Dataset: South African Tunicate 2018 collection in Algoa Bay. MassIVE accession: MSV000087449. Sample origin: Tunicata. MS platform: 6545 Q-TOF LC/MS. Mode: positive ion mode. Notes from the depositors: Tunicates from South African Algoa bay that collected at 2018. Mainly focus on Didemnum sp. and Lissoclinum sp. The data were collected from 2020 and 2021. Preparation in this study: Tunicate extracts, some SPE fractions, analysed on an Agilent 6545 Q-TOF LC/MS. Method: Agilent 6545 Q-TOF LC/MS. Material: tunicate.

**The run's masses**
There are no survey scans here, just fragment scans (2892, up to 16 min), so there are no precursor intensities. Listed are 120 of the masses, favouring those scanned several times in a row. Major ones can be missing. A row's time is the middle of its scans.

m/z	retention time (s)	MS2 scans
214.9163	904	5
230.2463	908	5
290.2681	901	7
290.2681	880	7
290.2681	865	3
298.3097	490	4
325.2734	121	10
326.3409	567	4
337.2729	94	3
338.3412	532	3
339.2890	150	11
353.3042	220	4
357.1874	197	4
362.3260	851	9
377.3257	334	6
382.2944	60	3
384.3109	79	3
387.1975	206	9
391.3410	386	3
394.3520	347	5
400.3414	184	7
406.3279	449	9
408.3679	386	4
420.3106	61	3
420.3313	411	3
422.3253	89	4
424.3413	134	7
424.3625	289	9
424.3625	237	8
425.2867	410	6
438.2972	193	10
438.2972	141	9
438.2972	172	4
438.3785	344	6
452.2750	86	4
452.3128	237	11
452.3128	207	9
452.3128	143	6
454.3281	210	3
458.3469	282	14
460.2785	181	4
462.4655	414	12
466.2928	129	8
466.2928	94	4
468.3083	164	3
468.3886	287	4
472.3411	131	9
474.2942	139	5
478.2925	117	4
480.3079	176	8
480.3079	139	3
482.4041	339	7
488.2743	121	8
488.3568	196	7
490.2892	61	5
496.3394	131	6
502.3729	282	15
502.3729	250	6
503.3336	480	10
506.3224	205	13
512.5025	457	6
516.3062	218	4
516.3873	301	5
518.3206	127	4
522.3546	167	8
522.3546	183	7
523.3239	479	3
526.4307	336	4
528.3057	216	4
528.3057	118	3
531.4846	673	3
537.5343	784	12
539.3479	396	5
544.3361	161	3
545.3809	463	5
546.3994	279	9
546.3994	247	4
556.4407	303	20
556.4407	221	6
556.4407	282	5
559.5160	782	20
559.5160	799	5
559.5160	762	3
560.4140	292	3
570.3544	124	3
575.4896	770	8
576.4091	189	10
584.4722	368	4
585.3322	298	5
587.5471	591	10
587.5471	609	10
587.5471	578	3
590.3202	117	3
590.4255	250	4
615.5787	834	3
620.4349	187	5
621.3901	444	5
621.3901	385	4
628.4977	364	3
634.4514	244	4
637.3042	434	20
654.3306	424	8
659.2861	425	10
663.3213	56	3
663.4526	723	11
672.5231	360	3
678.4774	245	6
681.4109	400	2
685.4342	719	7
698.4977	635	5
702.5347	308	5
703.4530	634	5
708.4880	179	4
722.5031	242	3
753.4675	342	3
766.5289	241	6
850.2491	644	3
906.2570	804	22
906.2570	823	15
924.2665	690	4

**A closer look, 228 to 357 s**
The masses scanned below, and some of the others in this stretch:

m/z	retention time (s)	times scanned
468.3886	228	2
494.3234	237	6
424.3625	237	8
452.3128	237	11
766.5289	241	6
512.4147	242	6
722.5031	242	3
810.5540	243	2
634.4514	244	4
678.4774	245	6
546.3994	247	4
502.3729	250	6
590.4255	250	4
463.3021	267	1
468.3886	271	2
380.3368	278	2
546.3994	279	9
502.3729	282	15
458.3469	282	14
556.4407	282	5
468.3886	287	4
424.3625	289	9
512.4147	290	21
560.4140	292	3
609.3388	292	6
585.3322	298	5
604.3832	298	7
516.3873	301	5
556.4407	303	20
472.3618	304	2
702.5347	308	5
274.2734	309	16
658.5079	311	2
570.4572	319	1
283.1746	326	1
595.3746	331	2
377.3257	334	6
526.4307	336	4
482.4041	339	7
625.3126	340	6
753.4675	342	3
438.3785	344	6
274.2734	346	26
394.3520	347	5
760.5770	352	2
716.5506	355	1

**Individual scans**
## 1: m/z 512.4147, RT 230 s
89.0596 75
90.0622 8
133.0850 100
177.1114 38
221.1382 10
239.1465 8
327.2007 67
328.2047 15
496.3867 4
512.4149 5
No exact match. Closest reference: Polidocanol, CCCCCCCCCCCCOCCOCCOCCOCCOCCOCCOCCOCCOCCO ([M+NH4]+ 600.4681), shifted by -88.0524 (-C4H8O2). 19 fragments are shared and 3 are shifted. Likely C26H54O8, observed as [M+NH4]+. The scaffold is a hypothesis.
Annotated peaks: 89.0596 = C4H9O2+; 133.0850 = C6H13O3+; 177.1114 = C8H17O4+; 221.1382 = C10H21O5+; 327.2007 = C14H31O8+; 512.4149 = C26H58NO8+ (precursor)

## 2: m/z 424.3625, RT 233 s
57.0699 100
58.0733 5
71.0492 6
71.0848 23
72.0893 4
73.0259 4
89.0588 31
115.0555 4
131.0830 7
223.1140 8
Likely Laureth-5, CCCCCCCCCCCCOCCOCCOCCOCCOCCO or a close isomer (C22H46O6, [M+NH4]+). Class: Organooxygen compounds. A better scan would help confirm this.
Annotated peaks: 57.0699 = C4H9+; 71.0492 = C4H7O+; 71.0848 = C5H11+
Ranked candidates for C22H46O6 [M+NH4]+: 44% Laureth-5, CCCCCCCCCCCCOCCOCCOCCOCCOCCO; 15% CCCCCCCCCCC(C)OCCOCCOCCOCCOCCO; 8% CCCCCCCCCC(CC)OCCOCCOCCOCCOCCO; 4% CCCCCCCC(CCCC)OCCOCCOCCOCCOCCO; 29% something else

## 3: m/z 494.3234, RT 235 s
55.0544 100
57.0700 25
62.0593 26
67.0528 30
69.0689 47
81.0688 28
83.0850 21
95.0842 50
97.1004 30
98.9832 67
Ion formula probably C24H49NO7P+.
Annotated peaks: 55.0544 = C4H7+; 57.0700 = C4H9+; 62.0593 = C2H8NO+; 69.0689 = C5H9+; 83.0850 = C6H11+; 97.1004 = C7H13+; 98.9832 = H4O4P+

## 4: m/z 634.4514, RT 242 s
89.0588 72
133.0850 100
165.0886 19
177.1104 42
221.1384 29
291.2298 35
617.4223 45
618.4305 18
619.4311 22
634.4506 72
Ion formula C33H64NO10+; adduct and structure open. Class: Phenol ethers.
Annotated peaks: 89.0588 = C4H9O2+; 133.0850 = C6H13O3+; 221.1384 = C10H21O5+; 617.4223 = C33H61O10+ (loss of NH3); 634.4506 = C33H64NO10+ (precursor)

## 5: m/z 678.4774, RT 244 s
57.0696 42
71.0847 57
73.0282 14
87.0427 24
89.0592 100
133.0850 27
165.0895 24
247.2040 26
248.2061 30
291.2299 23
C35H68NO11+; most likely C35H64O11 as [M+NH4]+. No structure assigned. Class: Phenol ethers.
Annotated peaks: 57.0696 = C4H9+; 71.0847 = C5H11+; 73.0282 = C3H5O2+; 89.0592 = C4H9O2+; 133.0850 = C6H13O3+
Ranked candidates for C35H64O11 [M+NH4]+: 44% CCCCCCCCCc1ccc(OCCOCCOCCOCCOCCOCCOCCOCCOCCOCCO)cc1; 6% CCCCCCCCCc1ccccc1OCCOCCOCCOCCOCCOCCOCCOCCOCCOCCO; 50% something else

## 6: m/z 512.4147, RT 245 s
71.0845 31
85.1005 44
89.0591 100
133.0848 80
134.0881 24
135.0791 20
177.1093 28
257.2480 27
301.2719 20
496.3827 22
Ion formula C26H58NO8+; adduct and structure open. Class: Organooxygen compounds.
Annotated peaks: 71.0845 = C5H11+; 85.1005 = C6H13+; 89.0591 = C4H9O2+; 133.0848 = C6H13O3+; 257.2480 = C16H33O2+; 496.3827 = C25H54NO8+ (loss of CH4)

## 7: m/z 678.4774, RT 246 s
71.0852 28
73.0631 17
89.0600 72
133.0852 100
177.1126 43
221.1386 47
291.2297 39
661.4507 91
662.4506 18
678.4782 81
Ion formula probably C35H68NO11+.
Annotated peaks: 71.0852 = C5H11+; 89.0600 = C4H9O2+; 133.0852 = C6H13O3+; 177.1126 = C8H17O4+; 221.1386 = C10H21O5+; 661.4507 = C35H65O11+ (loss of NH3); 662.4506 = C34H64NO11+ (loss of CH4); 678.4782 = C35H68NO11+ (precursor)
Ranked candidates for C35H64O11 [M+NH4]+: 43% CCCCCCCCCc1ccc(OCCOCCOCCOCCOCCOCCOCCOCCOCCOCCO)cc1; 57% something else

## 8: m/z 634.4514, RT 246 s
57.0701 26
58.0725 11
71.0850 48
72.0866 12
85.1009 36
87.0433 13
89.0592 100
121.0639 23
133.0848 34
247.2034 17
Tentative: Nonoxynol-9 (C33H60O10, [M+NH4]+), CCCCCCCCCc1ccc(OCCOCCOCCOCCOCCOCCOCCOCCOCCO)cc1, or a close isomer. Class: Benzenoids / Phenol ethers.
Annotated peaks: 57.0701 = C4H9+; 71.0850 = C5H11+; 85.1009 = C6H13+; 87.0433 = C4H7O2+; 89.0592 = C4H9O2+; 121.0639 = C8H9O+

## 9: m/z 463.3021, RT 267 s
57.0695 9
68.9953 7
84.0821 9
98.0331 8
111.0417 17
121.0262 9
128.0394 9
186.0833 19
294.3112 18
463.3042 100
Low-mass fragments fit 57.0695 C4H9+. No confident formula. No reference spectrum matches.

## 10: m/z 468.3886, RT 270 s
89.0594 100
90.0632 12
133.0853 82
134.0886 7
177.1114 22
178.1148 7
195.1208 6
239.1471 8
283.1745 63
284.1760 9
C24H54NO7+; most likely C24H50O7 as [M+NH4]+. No structure assigned. Class: Organooxygen compounds.
Annotated peaks: 283.1745 = C12H27O7+
Ranked candidates for C24H50O7 [M+NH4]+: 38% Hexaethylene glycol monododecyl ether, CCCCCCCCCCCCOCCOCCOCCOCCOCCOCCO; 5% CCCCCCCCCCC(C)OCCOCCOCCOCCOCCOCCO (in silico); 57% something else

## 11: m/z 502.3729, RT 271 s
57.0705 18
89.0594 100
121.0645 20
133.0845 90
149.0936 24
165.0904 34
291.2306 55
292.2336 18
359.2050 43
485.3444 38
C27H52NO7+; most likely C27H48O7 as [M+NH4]+. No structure assigned. Class: Benzene and substituted derivatives.
Annotated peaks: 57.0705 = C4H9+; 121.0645 = C8H9O+; 165.0904 = C10H13O2+; 359.2050 = C18H31O7+; 485.3444 = C27H49O7+ (loss of NH3)
Ranked candidates for C27H48O7 [M+NH4]+: 21% CCCCCCC(C)(C)c1ccc(OCCOCCOCCOCCOCCOCCO)cc1; 14% CCCCCCCCCc1ccc(OCCOCCOCCOCCOCCOCCO)cc1; 65% something else

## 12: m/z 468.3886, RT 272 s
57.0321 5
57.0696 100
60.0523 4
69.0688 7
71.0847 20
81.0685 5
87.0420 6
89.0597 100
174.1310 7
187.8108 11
C24H54NO7+; most likely C24H50O7 as [M+NH4]+. No structure assigned. Class: Organooxygen compounds.
Annotated peaks: 57.0696 = C4H9+; 69.0688 = C5H9+; 71.0847 = C5H11+
Ranked candidates for C24H50O7 [M+NH4]+: 54% Hexaethylene glycol monododecyl ether, CCCCCCCCCCCCOCCOCCOCCOCCOCCOCCO; 46% something else

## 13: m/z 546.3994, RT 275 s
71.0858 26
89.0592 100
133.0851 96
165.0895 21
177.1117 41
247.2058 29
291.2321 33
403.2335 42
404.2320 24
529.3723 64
C29H56NO8+; most likely C29H52O8 as [M+NH4]+. No structure assigned. Class: Phenol ethers.
Annotated peaks: 71.0858 = C5H11+; 247.2058 = C17H27O+; 291.2321 = C19H31O2+; 403.2335 = C20H35O8+; 529.3723 = C29H53O8+ (loss of NH3)
Ranked candidates for C29H52O8 [M+NH4]+: 44% CCCCCCCCCc1ccc(OCCOCCOCCOCCOCCOCCOCCO)cc1; 8% CC(C)CCCCCCc1ccc(OCCOCCOCCOCCOCCOCCOCCO)cc1; 48% something else

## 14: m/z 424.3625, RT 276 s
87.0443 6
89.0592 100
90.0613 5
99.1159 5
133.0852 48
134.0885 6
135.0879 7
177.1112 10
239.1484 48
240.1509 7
Likely Laureth-5, CCCCCCCCCCCCOCCOCCOCCOCCOCCO or a close isomer (C22H46O6, [M+NH4]+). Class: Organooxygen compounds.
Annotated peaks: 87.0443 = C4H7O2+; 99.1159 = C7H15+; 239.1484 = C10H23O6+
Ranked candidates for C22H46O6 [M+NH4]+: 24% Laureth-5, CCCCCCCCCCCCOCCOCCOCCOCCOCCO; 17% CCCCCCCCCCC(C)OCCOCCOCCOCCOCCO; 9% CCCCCCCCCC(CC)OCCOCCOCCOCCOCCO; 4% CCCCCCCC(CCCC)OCCOCCOCCOCCOCCO; 46% something else

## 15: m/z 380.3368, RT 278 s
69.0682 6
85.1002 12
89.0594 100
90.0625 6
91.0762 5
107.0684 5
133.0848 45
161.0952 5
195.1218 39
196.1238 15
[M+NH4]+ of C20H42O5; a weak lead is 3,6,9,12-Tetraoxatetracosan-1-ol, CCCCCCCCCCCCOCCOCCOCCOCCO or something close to it. Class: Organooxygen compounds.
Annotated peaks: 85.1002 = C6H13+; 91.0762 = C4H11O2+; 195.1218 = C8H19O5+

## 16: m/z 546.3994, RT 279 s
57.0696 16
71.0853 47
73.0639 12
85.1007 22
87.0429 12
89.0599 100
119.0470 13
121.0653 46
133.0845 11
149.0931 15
C29H56NO8+; most likely C29H52O8 as [M+NH4]+. No structure assigned. Class: Phenol ethers.
Annotated peaks: 57.0696 = C4H9+; 71.0853 = C5H11+; 73.0639 = C4H9O+; 85.1007 = C6H13+; 121.0653 = C8H9O+
Ranked candidates for C29H52O8 [M+NH4]+: 49% CCCCCCCCCc1ccc(OCCOCCOCCOCCOCCOCCOCCO)cc1; 6% CCCCCCC(C)(C)c1ccc(OCCOCCOCCOCCOCCOCCOCCO)cc1; 5% CCC(C)CCC(CC)c1ccc(OCCOCCOCCOCCOCCOCCOCCO)cc1; 3% CC(C)CCCCCCc1ccc(OCCOCCOCCOCCOCCOCCOCCO)cc1; 37% something else

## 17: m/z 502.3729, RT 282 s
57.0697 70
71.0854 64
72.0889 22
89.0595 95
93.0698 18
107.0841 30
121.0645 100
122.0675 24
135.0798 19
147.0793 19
Ion formula C27H52NO7+; adduct and structure open.
Annotated peaks: 57.0697 = C4H9+; 71.0854 = C5H11+; 93.0698 = C7H9+; 121.0645 = C8H9O+; 135.0798 = C9H11O+
Ranked candidates for C27H48O7 [M+NH4]+: 38% CCCCCCCCCc1ccc(OCCOCCOCCOCCOCCOCCO)cc1; 23% CCCCCCCCCc1ccccc1OCCOCCOCCOCCOCCOCCO; 4% CCCCCCC(C)(C)c1ccc(OCCOCCOCCOCCOCCOCCO)cc1; 35% something else

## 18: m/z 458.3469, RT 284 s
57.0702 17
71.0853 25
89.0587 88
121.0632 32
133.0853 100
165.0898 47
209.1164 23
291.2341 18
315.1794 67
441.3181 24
Ion formula C25H48NO6+; adduct and structure open. A better scan would help confirm this.
Annotated peaks: 57.0702 = C4H9+; 71.0853 = C5H11+; 209.1164 = C12H17O3+; 315.1794 = C16H27O6+
Ranked candidates for C25H44O6 [M+NH4]+: 16% CCCCCCCCCc1ccc(OCCOCCOCCOCCOCCO)cc1; 84% something else

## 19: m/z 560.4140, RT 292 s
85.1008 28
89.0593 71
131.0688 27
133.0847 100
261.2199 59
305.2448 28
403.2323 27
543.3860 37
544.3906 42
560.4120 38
Ion formula C30H58NO8+; adduct and structure open. A better scan would help confirm this.

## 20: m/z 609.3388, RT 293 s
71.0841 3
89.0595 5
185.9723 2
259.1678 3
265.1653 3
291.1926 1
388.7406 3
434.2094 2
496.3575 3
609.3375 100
Ion formula probably C34H50NaO8+. A better scan would help confirm this.

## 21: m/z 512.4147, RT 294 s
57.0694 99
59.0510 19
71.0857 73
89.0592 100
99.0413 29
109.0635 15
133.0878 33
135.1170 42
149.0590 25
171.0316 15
Ion formula C26H58NO8+; adduct and structure open. Class: Organooxygen compounds.
Annotated peaks: 57.0694 = C4H9+; 71.0857 = C5H11+; 89.0592 = C4H9O2+; 135.1170 = C10H15+; 149.0590 = C9H9O2+

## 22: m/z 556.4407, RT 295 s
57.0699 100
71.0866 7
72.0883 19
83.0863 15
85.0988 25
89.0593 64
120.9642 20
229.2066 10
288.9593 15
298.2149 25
Ion formula C28H62NO9+; adduct and structure open. Class: Organooxygen compounds.
Annotated peaks: 57.0699 = C4H9+; 83.0863 = C6H11+; 89.0593 = C4H9O2+; 298.2149 = C20H28NO+

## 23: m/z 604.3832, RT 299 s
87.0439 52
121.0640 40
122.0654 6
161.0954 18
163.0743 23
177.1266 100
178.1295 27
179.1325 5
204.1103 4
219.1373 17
Likely Cc1cc(CCC(=O)OCCOCCOCCOC(=O)CCc2cc(C)c(O)c(C(C)(C)C)c2)cc(C(C)(C)C)c1O (C34H50O8, [M+NH4]+). Class: Benzene and substituted derivatives.
Annotated peaks: 87.0439 = C4H7O2+; 121.0640 = C8H9O+; 161.0954 = C11H13O+; 163.0743 = C10H11O2+; 177.1266 = C12H17O+ (*Cc1cc(C)c(O)c(C(C)(C)C)c1); 219.1373 = C14H19O2+ (*C(=O)CCc1cc(C)c(O)c(C(C)(C)C)c1)
Ranked candidates for C34H50O8 [M+NH4]+: 71% Cc1cc(CCC(=O)OCCOCCOCCOC(=O)CCc2cc(C)c(O)c(C(C)(C)C)c2)cc(C(C)(C)C)c1O; 3% Cc1cc(CCC(=O)OCCOCCOCCOC(=O)CCc2cc(C)c(O)c(C(C)(C)C)c2)cc(CC(C)C)c1O; 26% something else

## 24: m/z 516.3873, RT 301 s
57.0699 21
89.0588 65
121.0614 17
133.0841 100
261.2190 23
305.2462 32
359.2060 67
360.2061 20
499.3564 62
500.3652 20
Ion formula probably C28H54NO7+. A better scan would help confirm this.

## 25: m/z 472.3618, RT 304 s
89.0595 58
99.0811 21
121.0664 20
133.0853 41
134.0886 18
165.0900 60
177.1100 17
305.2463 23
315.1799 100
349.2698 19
Ion formula probably C26H50NO6+.
Annotated peaks: 99.0811 = C6H11O+; 165.0900 = C10H13O2+; 315.1799 = C16H27O6+

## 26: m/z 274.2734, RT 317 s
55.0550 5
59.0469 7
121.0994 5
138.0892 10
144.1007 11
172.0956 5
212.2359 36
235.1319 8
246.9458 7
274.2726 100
Ion formula C16H36NO2+; adduct and structure open.

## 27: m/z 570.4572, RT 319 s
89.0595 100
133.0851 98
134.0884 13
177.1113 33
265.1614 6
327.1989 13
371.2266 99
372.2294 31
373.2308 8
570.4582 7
C29H64NO9+; most likely C29H60O9 as [M+NH4]+. No structure assigned. Class: Organooxygen compounds.
Annotated peaks: 89.0595 = C4H9O2+; 133.0851 = C6H13O3+; 177.1113 = C8H17O4+; 371.2266 = C16H35O9+; 570.4582 = C29H64NO9+ (precursor)
Ranked candidates for C29H60O9 [M+NH4]+: 26% CCCCCCCCCCCC(C)OCCOCCOCCOCCOCCOCCOCCOCCO; 14% CCCCCCCCCCCCCOCCOCCOCCOCCOCCOCCOCCOCCO; 4% CCCCCCCCCCC(CC)OCCOCCOCCOCCOCCOCCOCCOCCO (in silico); 3% CCCCCCC(CCCCCC)OCCOCCOCCOCCOCCOCCOCCOCCO (in silico); 53% something else

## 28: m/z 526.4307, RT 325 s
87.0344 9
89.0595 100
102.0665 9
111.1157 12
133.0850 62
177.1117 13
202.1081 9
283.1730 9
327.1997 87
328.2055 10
C27H60NO8+; most likely C27H56O8 as [M+NH4]+. No structure assigned. Class: Organooxygen compounds.
Annotated peaks: 202.1081 = C9H16NO4+; 327.1997 = C14H31O8+
Ranked candidates for C27H56O8 [M+NH4]+: 7% CCCCCCCCCCCC(C)OCCOCCOCCOCCOCCOCCOCCO (in silico); 7% CCCCCCCCCCCCCOCCOCCOCCOCCOCCOCCOCCO; 86% something else

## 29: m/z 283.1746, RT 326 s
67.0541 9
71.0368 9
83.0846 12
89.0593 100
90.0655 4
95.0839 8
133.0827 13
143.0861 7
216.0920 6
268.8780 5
Ion formula probably C12H27O7+. May be an in-source fragment.
Annotated peaks: 67.0541 = C5H7+; 83.0846 = C6H11+; 89.0593 = C4H9O2+; 143.0861 = C11H11+

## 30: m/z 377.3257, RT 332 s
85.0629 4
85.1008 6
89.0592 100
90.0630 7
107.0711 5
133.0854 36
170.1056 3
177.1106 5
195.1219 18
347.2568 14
[M+H]+ of C21H44O5; a weak lead is 2-[2-[2-(2-tridecoxyethoxy)ethoxy]ethoxy]ethanol, CCCCCCCCCCCCCOCCOCCOCCOCCO or something close to it. Class: Organooxygen compounds.
Annotated peaks: 85.1008 = C6H13+; 107.0711 = C4H11O3+; 195.1219 = C8H19O5+

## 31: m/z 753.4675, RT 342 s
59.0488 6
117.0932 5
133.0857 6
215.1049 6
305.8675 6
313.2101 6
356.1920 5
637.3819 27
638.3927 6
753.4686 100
Ion formula probably C46H66NaO7+. A better scan would help confirm this.

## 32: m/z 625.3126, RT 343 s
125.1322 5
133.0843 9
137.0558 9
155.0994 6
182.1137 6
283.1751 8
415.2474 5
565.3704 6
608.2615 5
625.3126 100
Ion formula probably C34H50KO8+. Another ion of the same compound would help confirm this.

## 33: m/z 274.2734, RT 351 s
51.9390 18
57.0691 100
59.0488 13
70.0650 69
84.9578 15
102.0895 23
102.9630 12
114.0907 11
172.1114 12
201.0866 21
[M+H]+ of C16H35NO2; a weak lead is Lauryldiethanolamine, CCCCCCCCCCCCN(CCO)CCO or something close to it. Class: Fatty Acyls.
Annotated peaks: 57.0691 = C4H9+; 59.0488 = C3H7O+; 70.0650 = C4H8N+; 114.0907 = C6H12NO+

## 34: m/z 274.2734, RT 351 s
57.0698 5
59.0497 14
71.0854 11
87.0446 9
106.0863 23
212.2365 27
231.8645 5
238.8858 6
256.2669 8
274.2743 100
C16H36NO2+; most likely C16H35NO2 as [M+H]+. No structure assigned.
Annotated peaks: 57.0698 = C4H9+; 59.0497 = C3H7O+; 71.0854 = C5H11+; 87.0446 = C4H7O2+; 106.0863 = C4H12NO2+; 212.2365 = C14H30N+ (loss of C2H6O2); 274.2743 = C16H36NO2+ (precursor)
Ranked candidates for C16H35NO2 [M+H]+: 22% Lauryldiethanolamine, CCCCCCCCCCCCN(CCO)CCO; 78% something else

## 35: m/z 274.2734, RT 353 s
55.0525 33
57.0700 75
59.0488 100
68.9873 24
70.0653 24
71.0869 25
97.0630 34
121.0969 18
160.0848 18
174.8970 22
Ion formula C16H36NO2+; adduct and structure open.

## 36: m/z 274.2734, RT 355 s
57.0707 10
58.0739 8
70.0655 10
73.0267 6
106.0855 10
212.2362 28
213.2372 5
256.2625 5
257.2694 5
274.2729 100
Ion formula C16H36NO2+; adduct and structure open.
Annotated peaks: 57.0707 = C4H9+; 70.0655 = C4H8N+; 106.0855 = C4H12NO2+; 212.2362 = C14H30N+ (loss of C2H6O2); 256.2625 = C16H34NO+ (loss of H2O); 274.2729 = C16H36NO2+ (precursor)
Ranked candidates: 23% Palmitic acid, CCCCCCCCCCCCCCCC(=O)O as [M+NH4]+; 5% Lauryldiethanolamine, CCCCCCCCCCCCN(CCO)CCO as [M+H]+; 72% something else

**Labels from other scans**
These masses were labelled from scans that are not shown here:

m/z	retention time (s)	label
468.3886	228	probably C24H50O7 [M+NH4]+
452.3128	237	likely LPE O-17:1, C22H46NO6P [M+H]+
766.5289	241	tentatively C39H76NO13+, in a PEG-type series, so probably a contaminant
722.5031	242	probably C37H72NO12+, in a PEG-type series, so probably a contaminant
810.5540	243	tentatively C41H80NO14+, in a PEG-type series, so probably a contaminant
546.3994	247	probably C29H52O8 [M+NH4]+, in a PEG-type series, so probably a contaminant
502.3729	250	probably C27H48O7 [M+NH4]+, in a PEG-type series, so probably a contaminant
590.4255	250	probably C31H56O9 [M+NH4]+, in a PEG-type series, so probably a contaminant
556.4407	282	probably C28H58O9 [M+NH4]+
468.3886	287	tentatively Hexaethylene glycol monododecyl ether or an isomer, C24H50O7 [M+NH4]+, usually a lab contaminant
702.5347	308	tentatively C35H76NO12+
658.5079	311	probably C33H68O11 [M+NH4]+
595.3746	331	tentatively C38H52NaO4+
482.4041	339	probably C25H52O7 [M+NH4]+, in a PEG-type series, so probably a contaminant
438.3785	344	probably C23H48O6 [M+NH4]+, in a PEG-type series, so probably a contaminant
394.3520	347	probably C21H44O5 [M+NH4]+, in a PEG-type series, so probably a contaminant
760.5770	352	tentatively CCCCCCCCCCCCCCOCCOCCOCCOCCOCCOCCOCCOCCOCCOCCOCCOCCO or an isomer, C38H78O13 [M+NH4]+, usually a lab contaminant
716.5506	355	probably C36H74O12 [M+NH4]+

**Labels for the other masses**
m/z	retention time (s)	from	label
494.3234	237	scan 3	tentatively C24H49NO7P+
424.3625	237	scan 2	likely Laureth-5 or an isomer, C22H46O6 [M+NH4]+, usually a lab contaminant
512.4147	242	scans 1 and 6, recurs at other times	probably C26H54O8 [M+NH4]+ (perhaps background, or a peak's tail)
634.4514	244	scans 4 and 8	tentatively Nonoxynol-9 or an isomer, C33H60O10 [M+NH4]+, usually a lab contaminant
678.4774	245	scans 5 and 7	probably C35H64O11 [M+NH4]+, in a PEG-type series, so probably a contaminant
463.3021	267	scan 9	no label
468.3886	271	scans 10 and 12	probably C24H50O7 [M+NH4]+
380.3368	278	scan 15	tentatively 3,6,9,12-Tetraoxatetracosan-1-ol or an isomer, C20H42O5 [M+NH4]+, usually a lab contaminant
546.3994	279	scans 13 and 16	probably C29H52O8 [M+NH4]+, in a PEG-type series, so probably a contaminant
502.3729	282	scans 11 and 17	probably C27H48O7 [M+NH4]+, in a PEG-type series, so probably a contaminant
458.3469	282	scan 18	probably C25H48NO6+, in a PEG-type series, so probably a contaminant
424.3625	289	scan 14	likely Laureth-5 or an isomer, C22H46O6 [M+NH4]+, usually a lab contaminant
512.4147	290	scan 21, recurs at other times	C26H58NO8+ (perhaps background, or a peak's tail)
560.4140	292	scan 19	probably C30H58NO8+
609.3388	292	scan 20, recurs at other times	tentatively C34H50NaO8+ (perhaps background, or a peak's tail)
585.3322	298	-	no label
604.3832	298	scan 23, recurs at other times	likely Cc1cc(CCC(=O)OCCOCCOCCOC(=O)CCc2cc(C)c(O)c(C(C)(C)C)c2)cc(C(C)(C)C)c1O, C34H50O8 [M+NH4]+, usually a lab contaminant (perhaps background, or a peak's tail)
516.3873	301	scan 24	tentatively C28H54NO7+
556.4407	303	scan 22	C28H62NO9+
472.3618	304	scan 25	tentatively C26H50NO6+
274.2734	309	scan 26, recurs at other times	probably C16H36NO2+ (perhaps background, or a peak's tail)
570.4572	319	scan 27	probably C29H60O9 [M+NH4]+, in a PEG-type series, so probably a contaminant
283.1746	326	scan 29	tentatively C12H27O7+
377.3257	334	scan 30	tentatively 2-[2-[2-(2-tridecoxyethoxy)ethoxy]ethoxy]ethanol or an isomer, C21H44O5 [M+H]+, usually a lab contaminant
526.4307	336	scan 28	probably C27H56O8 [M+NH4]+, in a PEG-type series, so probably a contaminant
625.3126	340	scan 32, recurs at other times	tentatively C34H50KO8+ (perhaps background, or a peak's tail)
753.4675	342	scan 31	tentatively C46H66NaO7+
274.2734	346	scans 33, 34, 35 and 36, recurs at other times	tentatively Lauryldiethanolamine or an isomer, C16H35NO2 [M+H]+, usually a lab contaminant (perhaps background, or a peak's tail)